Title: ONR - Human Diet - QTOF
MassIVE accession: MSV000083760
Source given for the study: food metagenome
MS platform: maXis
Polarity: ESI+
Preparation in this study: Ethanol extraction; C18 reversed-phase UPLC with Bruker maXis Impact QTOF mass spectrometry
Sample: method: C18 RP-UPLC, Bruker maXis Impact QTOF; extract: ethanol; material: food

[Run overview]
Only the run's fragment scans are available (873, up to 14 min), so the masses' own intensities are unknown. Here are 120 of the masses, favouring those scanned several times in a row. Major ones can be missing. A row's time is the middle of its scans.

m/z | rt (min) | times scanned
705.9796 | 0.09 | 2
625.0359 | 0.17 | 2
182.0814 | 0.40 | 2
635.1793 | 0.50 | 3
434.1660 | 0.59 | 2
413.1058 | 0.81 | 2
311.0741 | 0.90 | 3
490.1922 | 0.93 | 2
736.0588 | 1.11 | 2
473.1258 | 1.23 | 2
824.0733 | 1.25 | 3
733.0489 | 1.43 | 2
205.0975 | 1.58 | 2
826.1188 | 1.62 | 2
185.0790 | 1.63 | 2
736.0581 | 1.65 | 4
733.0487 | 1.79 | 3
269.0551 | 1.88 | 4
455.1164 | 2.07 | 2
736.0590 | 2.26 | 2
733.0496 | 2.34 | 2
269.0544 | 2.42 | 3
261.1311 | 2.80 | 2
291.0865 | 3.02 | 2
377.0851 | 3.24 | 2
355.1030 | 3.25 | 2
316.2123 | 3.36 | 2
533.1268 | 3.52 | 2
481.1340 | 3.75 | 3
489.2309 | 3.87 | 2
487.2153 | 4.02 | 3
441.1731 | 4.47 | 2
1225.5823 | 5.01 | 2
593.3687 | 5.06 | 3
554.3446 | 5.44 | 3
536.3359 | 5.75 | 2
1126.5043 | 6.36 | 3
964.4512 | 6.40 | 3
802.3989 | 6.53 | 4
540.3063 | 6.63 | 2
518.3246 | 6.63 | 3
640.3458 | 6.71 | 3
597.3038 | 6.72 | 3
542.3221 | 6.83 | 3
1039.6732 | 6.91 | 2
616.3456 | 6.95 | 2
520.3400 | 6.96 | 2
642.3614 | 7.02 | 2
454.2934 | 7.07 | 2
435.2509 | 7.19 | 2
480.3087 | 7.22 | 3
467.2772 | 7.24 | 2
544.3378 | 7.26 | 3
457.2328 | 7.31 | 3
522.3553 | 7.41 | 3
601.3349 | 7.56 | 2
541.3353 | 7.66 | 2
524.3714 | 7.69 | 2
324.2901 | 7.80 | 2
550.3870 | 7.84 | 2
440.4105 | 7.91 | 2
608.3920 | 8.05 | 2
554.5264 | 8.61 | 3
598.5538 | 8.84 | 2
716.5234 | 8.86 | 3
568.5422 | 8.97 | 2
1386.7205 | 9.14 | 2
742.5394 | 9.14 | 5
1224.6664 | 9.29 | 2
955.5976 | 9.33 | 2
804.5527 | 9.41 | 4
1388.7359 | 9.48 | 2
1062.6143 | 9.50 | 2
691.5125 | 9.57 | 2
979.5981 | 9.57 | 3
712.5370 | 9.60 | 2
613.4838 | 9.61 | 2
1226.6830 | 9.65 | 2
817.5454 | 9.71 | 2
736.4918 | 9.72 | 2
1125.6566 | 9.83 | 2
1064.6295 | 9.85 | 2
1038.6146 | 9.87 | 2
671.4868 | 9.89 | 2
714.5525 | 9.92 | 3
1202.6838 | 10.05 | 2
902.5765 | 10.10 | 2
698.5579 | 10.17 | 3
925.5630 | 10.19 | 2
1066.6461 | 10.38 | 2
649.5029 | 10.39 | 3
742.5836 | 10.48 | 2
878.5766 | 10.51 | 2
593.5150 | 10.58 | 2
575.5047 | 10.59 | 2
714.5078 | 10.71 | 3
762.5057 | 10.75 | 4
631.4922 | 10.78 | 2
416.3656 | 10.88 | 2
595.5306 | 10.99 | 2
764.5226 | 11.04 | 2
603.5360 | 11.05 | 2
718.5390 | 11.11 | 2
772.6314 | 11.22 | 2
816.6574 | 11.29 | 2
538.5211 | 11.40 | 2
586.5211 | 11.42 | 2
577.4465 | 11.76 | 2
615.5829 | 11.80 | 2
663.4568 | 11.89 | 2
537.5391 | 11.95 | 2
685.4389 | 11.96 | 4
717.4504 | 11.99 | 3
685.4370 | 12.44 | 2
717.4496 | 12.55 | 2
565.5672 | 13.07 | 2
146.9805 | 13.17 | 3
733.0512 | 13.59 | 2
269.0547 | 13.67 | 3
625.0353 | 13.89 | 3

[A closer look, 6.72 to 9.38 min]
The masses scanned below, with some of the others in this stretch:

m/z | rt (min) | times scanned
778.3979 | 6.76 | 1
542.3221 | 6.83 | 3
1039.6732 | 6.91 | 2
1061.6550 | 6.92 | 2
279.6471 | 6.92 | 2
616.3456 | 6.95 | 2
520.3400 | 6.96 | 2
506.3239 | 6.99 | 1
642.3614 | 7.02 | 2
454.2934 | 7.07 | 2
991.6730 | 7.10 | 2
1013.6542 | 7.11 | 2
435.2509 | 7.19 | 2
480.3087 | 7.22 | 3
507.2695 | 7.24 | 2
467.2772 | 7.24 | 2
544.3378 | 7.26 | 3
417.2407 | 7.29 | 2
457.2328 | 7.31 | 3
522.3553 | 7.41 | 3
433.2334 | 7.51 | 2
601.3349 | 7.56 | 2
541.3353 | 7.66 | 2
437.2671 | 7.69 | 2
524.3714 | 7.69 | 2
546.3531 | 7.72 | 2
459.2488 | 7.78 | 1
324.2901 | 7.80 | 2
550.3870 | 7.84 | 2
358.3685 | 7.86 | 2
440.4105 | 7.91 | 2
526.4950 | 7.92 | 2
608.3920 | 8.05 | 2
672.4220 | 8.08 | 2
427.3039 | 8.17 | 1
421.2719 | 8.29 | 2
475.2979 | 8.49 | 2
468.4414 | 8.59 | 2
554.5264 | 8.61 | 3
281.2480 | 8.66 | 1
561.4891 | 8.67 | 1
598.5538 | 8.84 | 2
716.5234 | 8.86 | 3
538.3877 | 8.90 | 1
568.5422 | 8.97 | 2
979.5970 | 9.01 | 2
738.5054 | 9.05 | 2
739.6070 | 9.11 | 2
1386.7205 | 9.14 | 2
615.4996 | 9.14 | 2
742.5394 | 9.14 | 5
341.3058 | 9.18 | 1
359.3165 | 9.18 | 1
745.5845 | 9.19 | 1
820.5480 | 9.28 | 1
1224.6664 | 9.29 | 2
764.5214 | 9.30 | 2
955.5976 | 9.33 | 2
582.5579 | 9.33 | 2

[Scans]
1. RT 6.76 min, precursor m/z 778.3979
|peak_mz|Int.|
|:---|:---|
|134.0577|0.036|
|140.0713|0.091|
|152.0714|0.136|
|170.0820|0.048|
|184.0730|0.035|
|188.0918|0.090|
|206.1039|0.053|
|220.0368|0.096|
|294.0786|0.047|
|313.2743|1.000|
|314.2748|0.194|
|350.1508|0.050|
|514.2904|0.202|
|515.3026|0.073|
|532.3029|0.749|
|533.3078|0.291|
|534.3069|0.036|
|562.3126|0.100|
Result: By mass alone: 152.0714 C8H10NO2+, 140.0713 C7H10NO2+. No formula scored well. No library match.

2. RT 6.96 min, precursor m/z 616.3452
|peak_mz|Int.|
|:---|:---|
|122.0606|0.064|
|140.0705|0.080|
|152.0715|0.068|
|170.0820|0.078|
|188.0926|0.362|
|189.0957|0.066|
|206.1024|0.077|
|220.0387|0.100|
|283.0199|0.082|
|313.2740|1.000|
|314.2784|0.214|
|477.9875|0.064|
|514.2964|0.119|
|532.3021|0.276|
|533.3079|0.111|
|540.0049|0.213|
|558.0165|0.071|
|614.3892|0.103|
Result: Likely formula C27H54NO12P ([M+H]+, ion C27H55NO12P+). Class: Glycerophospholipids.
Annotated peaks: 313.2740: C19H37O3+; 206.1024: C8H16NO5+; 188.0926: C8H14NO4+; 170.0820: C8H12NO3+; 152.0715: C8H10NO2+; 140.0705: C7H10NO2+; 122.0606: C7H8NO+
Structure candidates for C27H54NO12P [M+H]+, most likely first: 0.41 CCCCCCCCCCCCCCCC(=O)OCC(O)COP(=O)(O)OCCNCC1(O)OCC(O)C(O)C1O; 0.13 CCCCCCCCCCCCCCCC(=O)OC(CO)COP(=O)(O)OCCNCC1(O)OCC(O)C(O)C1O; 0.46 other

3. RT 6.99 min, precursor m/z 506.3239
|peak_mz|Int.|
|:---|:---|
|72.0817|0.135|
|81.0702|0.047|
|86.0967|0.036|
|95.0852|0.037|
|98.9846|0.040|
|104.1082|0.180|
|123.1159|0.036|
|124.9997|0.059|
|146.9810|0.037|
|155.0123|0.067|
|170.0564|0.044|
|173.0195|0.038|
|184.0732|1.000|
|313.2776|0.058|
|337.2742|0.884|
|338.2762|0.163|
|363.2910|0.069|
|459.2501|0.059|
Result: Likely formula C25H48NO7P ([M+H]+, ion C25H49NO7P+). Class: Glycerophospholipids.
Annotated peaks: 363.2910: C23H39O3+; 337.2742: C21H37O3+; 184.0732: C5H15NO4P+; 124.9997: C2H6O4P+; 104.1082: C5H14NO+; 98.9846: H4O4P+; 81.0702: C6H9+; 72.0817: C4H10N+
Structure candidates for C25H48NO7P [M+H]+, most likely first: 0.19 CCCCCC=CCC=CCCCCCCCC(=O)OCC(O)COP(=O)(O)OCCN(C)C (in silico); 0.07 CCCCCC=CCC=CCCCCCCCC(=O)OC(CO)COP(=O)(O)OCCN(C)C; 0.74 other

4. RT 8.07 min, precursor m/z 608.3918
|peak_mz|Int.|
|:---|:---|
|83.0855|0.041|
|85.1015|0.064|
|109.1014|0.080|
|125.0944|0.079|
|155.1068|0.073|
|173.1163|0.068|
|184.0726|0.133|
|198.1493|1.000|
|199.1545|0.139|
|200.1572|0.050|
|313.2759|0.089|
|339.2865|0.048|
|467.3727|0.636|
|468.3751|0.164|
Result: Ion formula C30H59NO9P+; adduct and structure open.

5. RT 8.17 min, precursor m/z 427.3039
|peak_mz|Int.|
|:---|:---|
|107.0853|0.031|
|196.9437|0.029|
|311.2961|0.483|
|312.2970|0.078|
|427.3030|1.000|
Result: Likely formula C22H44O6 ([M+Na]+, ion C22H44NaO6+). Class: Glycerolipids. Another ion of the same compound would help confirm this.
Annotated peaks: 427.3030: C22H44NaO6+ (precursor); 311.2961: C20H39O2+; 107.0853: C8H11+

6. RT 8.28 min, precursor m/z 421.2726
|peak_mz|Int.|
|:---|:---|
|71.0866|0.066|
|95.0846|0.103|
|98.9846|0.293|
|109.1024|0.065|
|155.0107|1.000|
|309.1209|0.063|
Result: Likely formula C21H41O6P ([M+H]+, ion C21H42O6P+).
Annotated peaks: 155.0107: C3H8O5P+; 109.1024: C8H13+; 98.9846: H4O4P+; 71.0866: C5H11+

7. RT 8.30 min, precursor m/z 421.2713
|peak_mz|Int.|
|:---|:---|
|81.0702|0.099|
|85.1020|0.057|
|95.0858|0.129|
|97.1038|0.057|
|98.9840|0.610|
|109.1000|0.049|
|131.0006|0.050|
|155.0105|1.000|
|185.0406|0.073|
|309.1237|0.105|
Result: Likely formula C21H41O6P ([M+H]+, ion C21H42O6P+).
Annotated peaks: 155.0105: C3H8O5P+; 98.9840: H4O4P+; 95.0858: C7H11+; 85.1020: C6H13+; 81.0702: C6H9+

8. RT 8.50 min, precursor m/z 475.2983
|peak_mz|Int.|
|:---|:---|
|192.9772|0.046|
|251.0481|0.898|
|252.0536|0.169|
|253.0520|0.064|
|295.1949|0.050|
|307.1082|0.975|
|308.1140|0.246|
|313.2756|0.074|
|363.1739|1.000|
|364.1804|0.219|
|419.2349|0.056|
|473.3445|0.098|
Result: Likely formula C28H43O4P ([M+H]+, ion C28H44O4P+). Class: Organic phosphoric acids and derivatives.
Annotated peaks: 419.2349: C24H36O4P+ loss of C4H8; 364.1804: C20H29O4P+•; 363.1739: C20H28O4P+; 251.0481: C12H12O4P+

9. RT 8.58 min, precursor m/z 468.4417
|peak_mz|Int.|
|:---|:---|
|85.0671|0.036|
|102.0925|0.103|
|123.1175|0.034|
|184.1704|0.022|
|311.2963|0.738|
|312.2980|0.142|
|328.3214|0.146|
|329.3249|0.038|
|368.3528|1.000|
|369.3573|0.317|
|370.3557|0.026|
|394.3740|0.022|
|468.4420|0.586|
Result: [M+H]+ of C29H57NO3; a weak lead is CCCCCCCCCCCCCCCCCC(=O)OCCN1C(C)(C)CC(O)CC1(C)C or something close to it. Class: Fatty Acyls.
Annotated peaks: 468.4420: C29H58NO3+ (precursor); 368.3528: C23H46NO2+; 328.3214: C20H42NO2+; 311.2963: C20H39O2+; 102.0925: C5H12NO+

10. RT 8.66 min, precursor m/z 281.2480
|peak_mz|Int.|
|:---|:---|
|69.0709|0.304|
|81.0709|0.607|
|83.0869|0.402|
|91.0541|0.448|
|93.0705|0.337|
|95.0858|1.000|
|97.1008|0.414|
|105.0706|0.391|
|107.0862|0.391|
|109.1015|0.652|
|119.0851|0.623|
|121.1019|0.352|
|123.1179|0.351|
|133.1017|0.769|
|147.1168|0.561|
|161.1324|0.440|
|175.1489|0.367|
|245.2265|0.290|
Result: Ion formula C18H33O2+; adduct and structure open. Class: Fatty Acyls.
Annotated peaks: 245.2265: C18H29+ loss of 2 H2O; 147.1168: C11H15+; 133.1017: C10H13+; 123.1179: C9H15+; 121.1019: C9H13+; 119.0851: C9H11+; 109.1015: C8H13+; 107.0862: C8H11+; 105.0706: C8H9+; 97.1008: C7H13+; 95.0858: C7H11+; 93.0705: C7H9+; 91.0541: C7H7+; 81.0709: C6H9+; 69.0709: C5H9+

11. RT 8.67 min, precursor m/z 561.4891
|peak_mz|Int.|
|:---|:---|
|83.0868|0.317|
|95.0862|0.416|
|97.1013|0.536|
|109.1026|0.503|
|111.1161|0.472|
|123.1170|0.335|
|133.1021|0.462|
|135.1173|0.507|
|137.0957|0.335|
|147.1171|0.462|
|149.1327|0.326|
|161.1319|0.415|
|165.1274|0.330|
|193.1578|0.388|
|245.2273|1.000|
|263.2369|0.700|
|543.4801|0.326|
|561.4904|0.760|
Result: Ion formula C36H65O4+; adduct and structure open. Class: Fatty Acyls.
Annotated peaks: 561.4904: C36H65O4+ (precursor); 543.4801: C36H63O3+ loss of H2O; 263.2369: C18H31O+; 245.2273: C18H29+; 165.1274: C11H17O+; 149.1327: C11H17+; 147.1171: C11H15+; 137.0957: C9H13O+; 135.1173: C10H15+; 133.1021: C10H13+; 123.1170: C9H15+; 97.1013: C7H13+; 95.0862: C7H11+; 83.0868: C6H11+

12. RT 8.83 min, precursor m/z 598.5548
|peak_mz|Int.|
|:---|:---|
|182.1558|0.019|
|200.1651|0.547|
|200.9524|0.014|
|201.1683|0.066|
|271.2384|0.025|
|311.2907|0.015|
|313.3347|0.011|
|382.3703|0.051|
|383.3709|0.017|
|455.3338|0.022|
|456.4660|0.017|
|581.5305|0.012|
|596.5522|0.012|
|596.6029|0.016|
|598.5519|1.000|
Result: Best ion formula, uncertain: C35H72N3O4+.
Annotated peaks: 598.5519: C35H72N3O4+ (precursor); 382.3703: C24H48NO2+; 271.2384: C15H31N2O2+; 200.1651: C11H22NO2+

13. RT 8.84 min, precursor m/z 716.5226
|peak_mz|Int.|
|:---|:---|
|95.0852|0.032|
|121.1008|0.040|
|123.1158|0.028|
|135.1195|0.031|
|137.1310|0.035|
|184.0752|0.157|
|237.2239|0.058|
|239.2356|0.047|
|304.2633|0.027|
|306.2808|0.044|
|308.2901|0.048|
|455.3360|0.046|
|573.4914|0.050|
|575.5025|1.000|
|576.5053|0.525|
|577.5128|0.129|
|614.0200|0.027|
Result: Ion formula C39H75NO8P+; adduct and structure open.

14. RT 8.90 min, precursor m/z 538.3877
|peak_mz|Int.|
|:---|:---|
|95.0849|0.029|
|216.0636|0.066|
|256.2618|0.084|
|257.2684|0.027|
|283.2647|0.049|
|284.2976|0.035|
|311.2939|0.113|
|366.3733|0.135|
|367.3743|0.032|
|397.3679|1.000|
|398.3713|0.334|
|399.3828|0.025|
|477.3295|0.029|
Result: Level 3: LPE 22:0 | C27H56NO7P | [M+H]+.
Annotated peaks: 397.3679: C25H49O3+; 366.3733: C24H48NO+; 283.2647: C18H35O2+; 216.0636: C5H15NO6P+

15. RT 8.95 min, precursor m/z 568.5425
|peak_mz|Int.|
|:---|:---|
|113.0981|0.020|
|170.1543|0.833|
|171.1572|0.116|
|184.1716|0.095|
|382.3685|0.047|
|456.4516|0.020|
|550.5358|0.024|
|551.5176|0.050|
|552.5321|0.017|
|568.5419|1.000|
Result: Tentative formulas, best first: C34H70N3O3+ 0.77. If right, neutral C34H69N3O3, [M+H]+. If C34H70N3O3+: peaks explained: 551.5176 C34H67N2O3+, 382.3685 C24H48NO2+, 170.1543 C10H20NO+. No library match.

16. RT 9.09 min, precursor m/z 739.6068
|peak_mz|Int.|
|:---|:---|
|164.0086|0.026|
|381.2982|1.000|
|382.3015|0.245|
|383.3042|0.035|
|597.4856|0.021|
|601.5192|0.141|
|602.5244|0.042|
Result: Ion formula C42H84NaO8+; adduct and structure open.
Annotated peaks: 601.5192: C39H69O4+; 381.2982: C21H42NaO4+

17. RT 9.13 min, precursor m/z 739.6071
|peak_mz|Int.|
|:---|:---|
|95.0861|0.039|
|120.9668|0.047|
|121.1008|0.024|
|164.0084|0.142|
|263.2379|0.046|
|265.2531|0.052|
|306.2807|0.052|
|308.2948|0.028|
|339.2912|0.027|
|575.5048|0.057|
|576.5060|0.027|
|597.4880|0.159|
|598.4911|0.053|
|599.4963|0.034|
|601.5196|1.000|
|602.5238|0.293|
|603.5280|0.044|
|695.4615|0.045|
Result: Ion formula C42H84NaO8+; adduct and structure open. A better scan would help confirm this.
Annotated peaks: 601.5196: C39H69O4+; 265.2531: C18H33O+; 263.2379: C18H31O+

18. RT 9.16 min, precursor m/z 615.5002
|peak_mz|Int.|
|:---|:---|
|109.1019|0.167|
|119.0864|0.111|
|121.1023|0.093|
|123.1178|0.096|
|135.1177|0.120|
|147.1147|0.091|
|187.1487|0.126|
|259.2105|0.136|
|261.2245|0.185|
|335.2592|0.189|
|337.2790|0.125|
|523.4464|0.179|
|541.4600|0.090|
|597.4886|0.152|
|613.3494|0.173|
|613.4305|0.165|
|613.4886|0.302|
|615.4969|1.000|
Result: Ion formula C39H67O5+; adduct and structure open. A better scan would help confirm this.

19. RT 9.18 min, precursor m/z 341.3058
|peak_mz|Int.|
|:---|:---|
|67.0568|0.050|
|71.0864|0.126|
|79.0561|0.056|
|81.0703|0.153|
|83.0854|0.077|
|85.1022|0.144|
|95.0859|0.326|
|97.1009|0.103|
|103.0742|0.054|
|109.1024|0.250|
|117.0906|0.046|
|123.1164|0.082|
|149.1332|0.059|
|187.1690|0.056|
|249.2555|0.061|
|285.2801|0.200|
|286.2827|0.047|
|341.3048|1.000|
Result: Probably MG 18:0, C21H42O4, as [M+H-H2O]+.
Annotated peaks: 341.3048: C21H41O3+ (precursor); 285.2801: C18H37O2+ loss of C3H4O; 187.1690: C11H23O2+; 149.1332: C11H17+; 123.1164: C9H15+; 117.0906: C6H13O2+; 109.1024: C8H13+; 97.1009: C7H13+; 95.0859: C7H11+; 85.1022: C6H13+; 83.0854: C6H11+; 81.0703: C6H9+; 71.0864: C5H11+

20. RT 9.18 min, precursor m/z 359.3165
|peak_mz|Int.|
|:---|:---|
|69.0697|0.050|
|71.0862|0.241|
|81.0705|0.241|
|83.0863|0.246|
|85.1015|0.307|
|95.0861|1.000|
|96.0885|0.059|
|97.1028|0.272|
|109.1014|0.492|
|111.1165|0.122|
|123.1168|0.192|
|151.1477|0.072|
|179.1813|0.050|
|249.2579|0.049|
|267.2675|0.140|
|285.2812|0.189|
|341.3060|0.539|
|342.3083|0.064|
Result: Comes out with scan 19, and the two masses fit one molecule, C21H42O4, as [M+H-H2O]+ there and [M+H]+ here. Level 3: C21H42O4 | [M+H]+ | MG 18:0 or isomer. Class: monoacylglycerol.
Annotated peaks: 341.3060: C21H41O3+ loss of H2O; 249.2579: C18H33+; 151.1477: C11H19+; 123.1168: C9H15+; 111.1165: C8H15+; 109.1014: C8H13+; 95.0861: C7H11+; 85.1015: C6H13+; 83.0863: C6H11+; 81.0705: C6H9+; 71.0862: C5H11+; 69.0697: C5H9+

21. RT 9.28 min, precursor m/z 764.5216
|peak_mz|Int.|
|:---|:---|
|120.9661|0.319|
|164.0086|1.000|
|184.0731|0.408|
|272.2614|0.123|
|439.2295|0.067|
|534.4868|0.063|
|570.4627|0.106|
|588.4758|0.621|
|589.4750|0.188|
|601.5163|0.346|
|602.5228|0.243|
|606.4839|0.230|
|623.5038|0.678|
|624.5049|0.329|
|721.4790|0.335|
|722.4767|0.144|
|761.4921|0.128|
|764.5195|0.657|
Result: Best ion formula, uncertain: C41H76NNaO8P+. Class: Glycerophospholipids.
Annotated peaks: 764.5195: C41H76NNaO8P+ (precursor); 722.4767: C38H70NNaO8P+ loss of C3H6; 721.4790: C39H71NaO8P+ loss of C2H5N; 570.4627: C31H66NNaO4P+; 534.4868: C32H65NNaO3+; 164.0086: C2H8NNaO4P+

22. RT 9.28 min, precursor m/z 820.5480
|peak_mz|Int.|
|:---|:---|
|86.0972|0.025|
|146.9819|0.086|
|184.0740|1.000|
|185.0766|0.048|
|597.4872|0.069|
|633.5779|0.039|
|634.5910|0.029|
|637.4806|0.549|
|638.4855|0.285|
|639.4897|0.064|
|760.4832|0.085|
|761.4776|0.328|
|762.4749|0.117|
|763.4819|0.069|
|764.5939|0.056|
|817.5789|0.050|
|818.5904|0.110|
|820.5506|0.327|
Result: Ion formula C44H80NNaO9P+; adduct and structure open. Class: Glycerophospholipids.
Annotated peaks: 820.5506: C44H80NNaO9P+ (precursor); 761.4776: C41H71NaO9P+ loss of C3H9N; 146.9819: C2H5NaO4P+

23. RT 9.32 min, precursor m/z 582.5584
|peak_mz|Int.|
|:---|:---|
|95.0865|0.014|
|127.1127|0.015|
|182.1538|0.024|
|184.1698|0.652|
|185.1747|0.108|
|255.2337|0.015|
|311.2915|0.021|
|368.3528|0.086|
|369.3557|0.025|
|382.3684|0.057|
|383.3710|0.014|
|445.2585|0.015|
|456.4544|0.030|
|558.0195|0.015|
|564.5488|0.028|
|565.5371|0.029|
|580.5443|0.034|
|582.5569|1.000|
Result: Tentative formulas, best first: C35H72N3O3+ 0.10. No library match.

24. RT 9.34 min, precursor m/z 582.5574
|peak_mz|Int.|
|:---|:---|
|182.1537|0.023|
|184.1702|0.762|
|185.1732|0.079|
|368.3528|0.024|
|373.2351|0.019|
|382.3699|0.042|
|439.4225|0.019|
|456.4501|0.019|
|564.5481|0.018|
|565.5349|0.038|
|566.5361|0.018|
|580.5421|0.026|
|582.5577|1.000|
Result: Tentative formulas, best first: C35H72N3O3+ 0.43. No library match.

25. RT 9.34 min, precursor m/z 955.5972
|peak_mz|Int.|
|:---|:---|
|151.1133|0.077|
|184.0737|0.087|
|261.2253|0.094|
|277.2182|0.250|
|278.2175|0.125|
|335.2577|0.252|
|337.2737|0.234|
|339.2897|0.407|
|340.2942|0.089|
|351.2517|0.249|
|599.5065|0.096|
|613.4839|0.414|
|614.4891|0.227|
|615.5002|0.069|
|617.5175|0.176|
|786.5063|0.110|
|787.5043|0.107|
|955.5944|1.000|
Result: No formula scored well. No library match.

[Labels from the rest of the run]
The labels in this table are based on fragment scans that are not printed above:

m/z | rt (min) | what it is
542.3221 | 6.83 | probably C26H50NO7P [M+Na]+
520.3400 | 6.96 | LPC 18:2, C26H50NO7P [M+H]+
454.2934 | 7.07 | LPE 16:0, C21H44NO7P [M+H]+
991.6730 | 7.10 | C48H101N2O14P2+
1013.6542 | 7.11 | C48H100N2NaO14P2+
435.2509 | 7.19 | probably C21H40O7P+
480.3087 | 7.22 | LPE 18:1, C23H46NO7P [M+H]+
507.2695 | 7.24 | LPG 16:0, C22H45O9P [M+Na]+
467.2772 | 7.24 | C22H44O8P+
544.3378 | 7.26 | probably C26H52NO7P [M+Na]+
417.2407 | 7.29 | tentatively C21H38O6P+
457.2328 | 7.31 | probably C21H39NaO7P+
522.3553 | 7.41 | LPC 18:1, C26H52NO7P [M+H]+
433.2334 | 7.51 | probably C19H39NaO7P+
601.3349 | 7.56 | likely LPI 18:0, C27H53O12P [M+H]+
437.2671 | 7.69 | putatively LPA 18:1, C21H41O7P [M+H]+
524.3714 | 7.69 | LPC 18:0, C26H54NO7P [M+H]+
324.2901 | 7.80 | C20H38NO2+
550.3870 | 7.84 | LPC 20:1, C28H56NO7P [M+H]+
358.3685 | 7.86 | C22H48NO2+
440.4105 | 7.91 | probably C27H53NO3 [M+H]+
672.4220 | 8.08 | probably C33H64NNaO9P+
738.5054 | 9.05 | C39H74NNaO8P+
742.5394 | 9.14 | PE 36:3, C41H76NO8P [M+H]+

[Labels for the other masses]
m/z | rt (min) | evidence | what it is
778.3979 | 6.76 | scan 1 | no label
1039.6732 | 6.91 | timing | probably [2M+H]+ of the molecule that gives 520.3400 (LPC 18:2)
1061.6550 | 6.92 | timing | probably [2M+Na]+ of the molecule that gives 520.3400 (LPC 18:2)
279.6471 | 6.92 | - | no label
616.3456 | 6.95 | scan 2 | probably C27H54NO12P [M+H]+
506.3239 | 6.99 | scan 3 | probably C25H48NO7P [M+H]+
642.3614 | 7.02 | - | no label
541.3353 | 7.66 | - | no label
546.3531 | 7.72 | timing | probably [M+Na]+ of the molecule that gives 524.3714 (LPC 18:0)
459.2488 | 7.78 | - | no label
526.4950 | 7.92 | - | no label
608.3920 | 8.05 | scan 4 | probably C30H59NO9P+
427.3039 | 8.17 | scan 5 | probably C22H44O6 [M+Na]+
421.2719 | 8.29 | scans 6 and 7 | probably C21H41O6P [M+H]+
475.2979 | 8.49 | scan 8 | probably C28H43O4P [M+H]+
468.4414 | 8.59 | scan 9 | tentatively CCCCCCCCCCCCCCCCCC(=O)OCCN1C(C)(C)CC(O)CC1(C)C or an isomer, C29H57NO3 [M+H]+, usually a lab contaminant
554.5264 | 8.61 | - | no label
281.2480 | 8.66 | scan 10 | C18H33O2+
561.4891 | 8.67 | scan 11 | C36H65O4+
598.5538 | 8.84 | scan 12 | tentatively C35H72N3O4+
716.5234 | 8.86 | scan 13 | probably C39H75NO8P+
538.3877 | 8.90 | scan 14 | LPE 22:0, C27H56NO7P [M+H]+
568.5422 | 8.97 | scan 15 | no label
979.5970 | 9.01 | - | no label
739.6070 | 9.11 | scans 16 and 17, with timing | probably [2M+Na]+ of the molecule that gives 341.3058 (likely MG 18:0)
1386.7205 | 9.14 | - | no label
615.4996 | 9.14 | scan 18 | probably C39H67O5+
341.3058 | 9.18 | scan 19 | likely MG 18:0, C21H42O4 [M+H-H2O]+
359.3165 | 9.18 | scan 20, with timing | probably [M+H]+ of the molecule that gives 341.3058 (likely MG 18:0)
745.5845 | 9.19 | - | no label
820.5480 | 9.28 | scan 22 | C44H80NNaO9P+
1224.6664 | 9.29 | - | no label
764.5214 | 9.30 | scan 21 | tentatively C41H76NNaO8P+
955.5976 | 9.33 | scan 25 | no label
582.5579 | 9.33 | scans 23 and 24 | no label

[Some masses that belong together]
- At 6.96 min, 3 masses probably come from one molecule, LPC 18:2 (C26H50NO7P): 520.3400 [M+H]+, 1039.6732 [2M+H]+ and 1061.6550 [2M+Na]+.
- At 7.69 min, 2 masses probably come from one molecule, LPC 18:0 (C26H54NO7P): 524.3714 [M+H]+ and 546.3531 [M+Na]+.
- At 9.18 min, 3 masses probably come from one molecule, likely MG 18:0 (C21H42O4): 341.3058 [M+H-H2O]+, 359.3165 [M+H]+ and 739.6070 [2M+Na]+.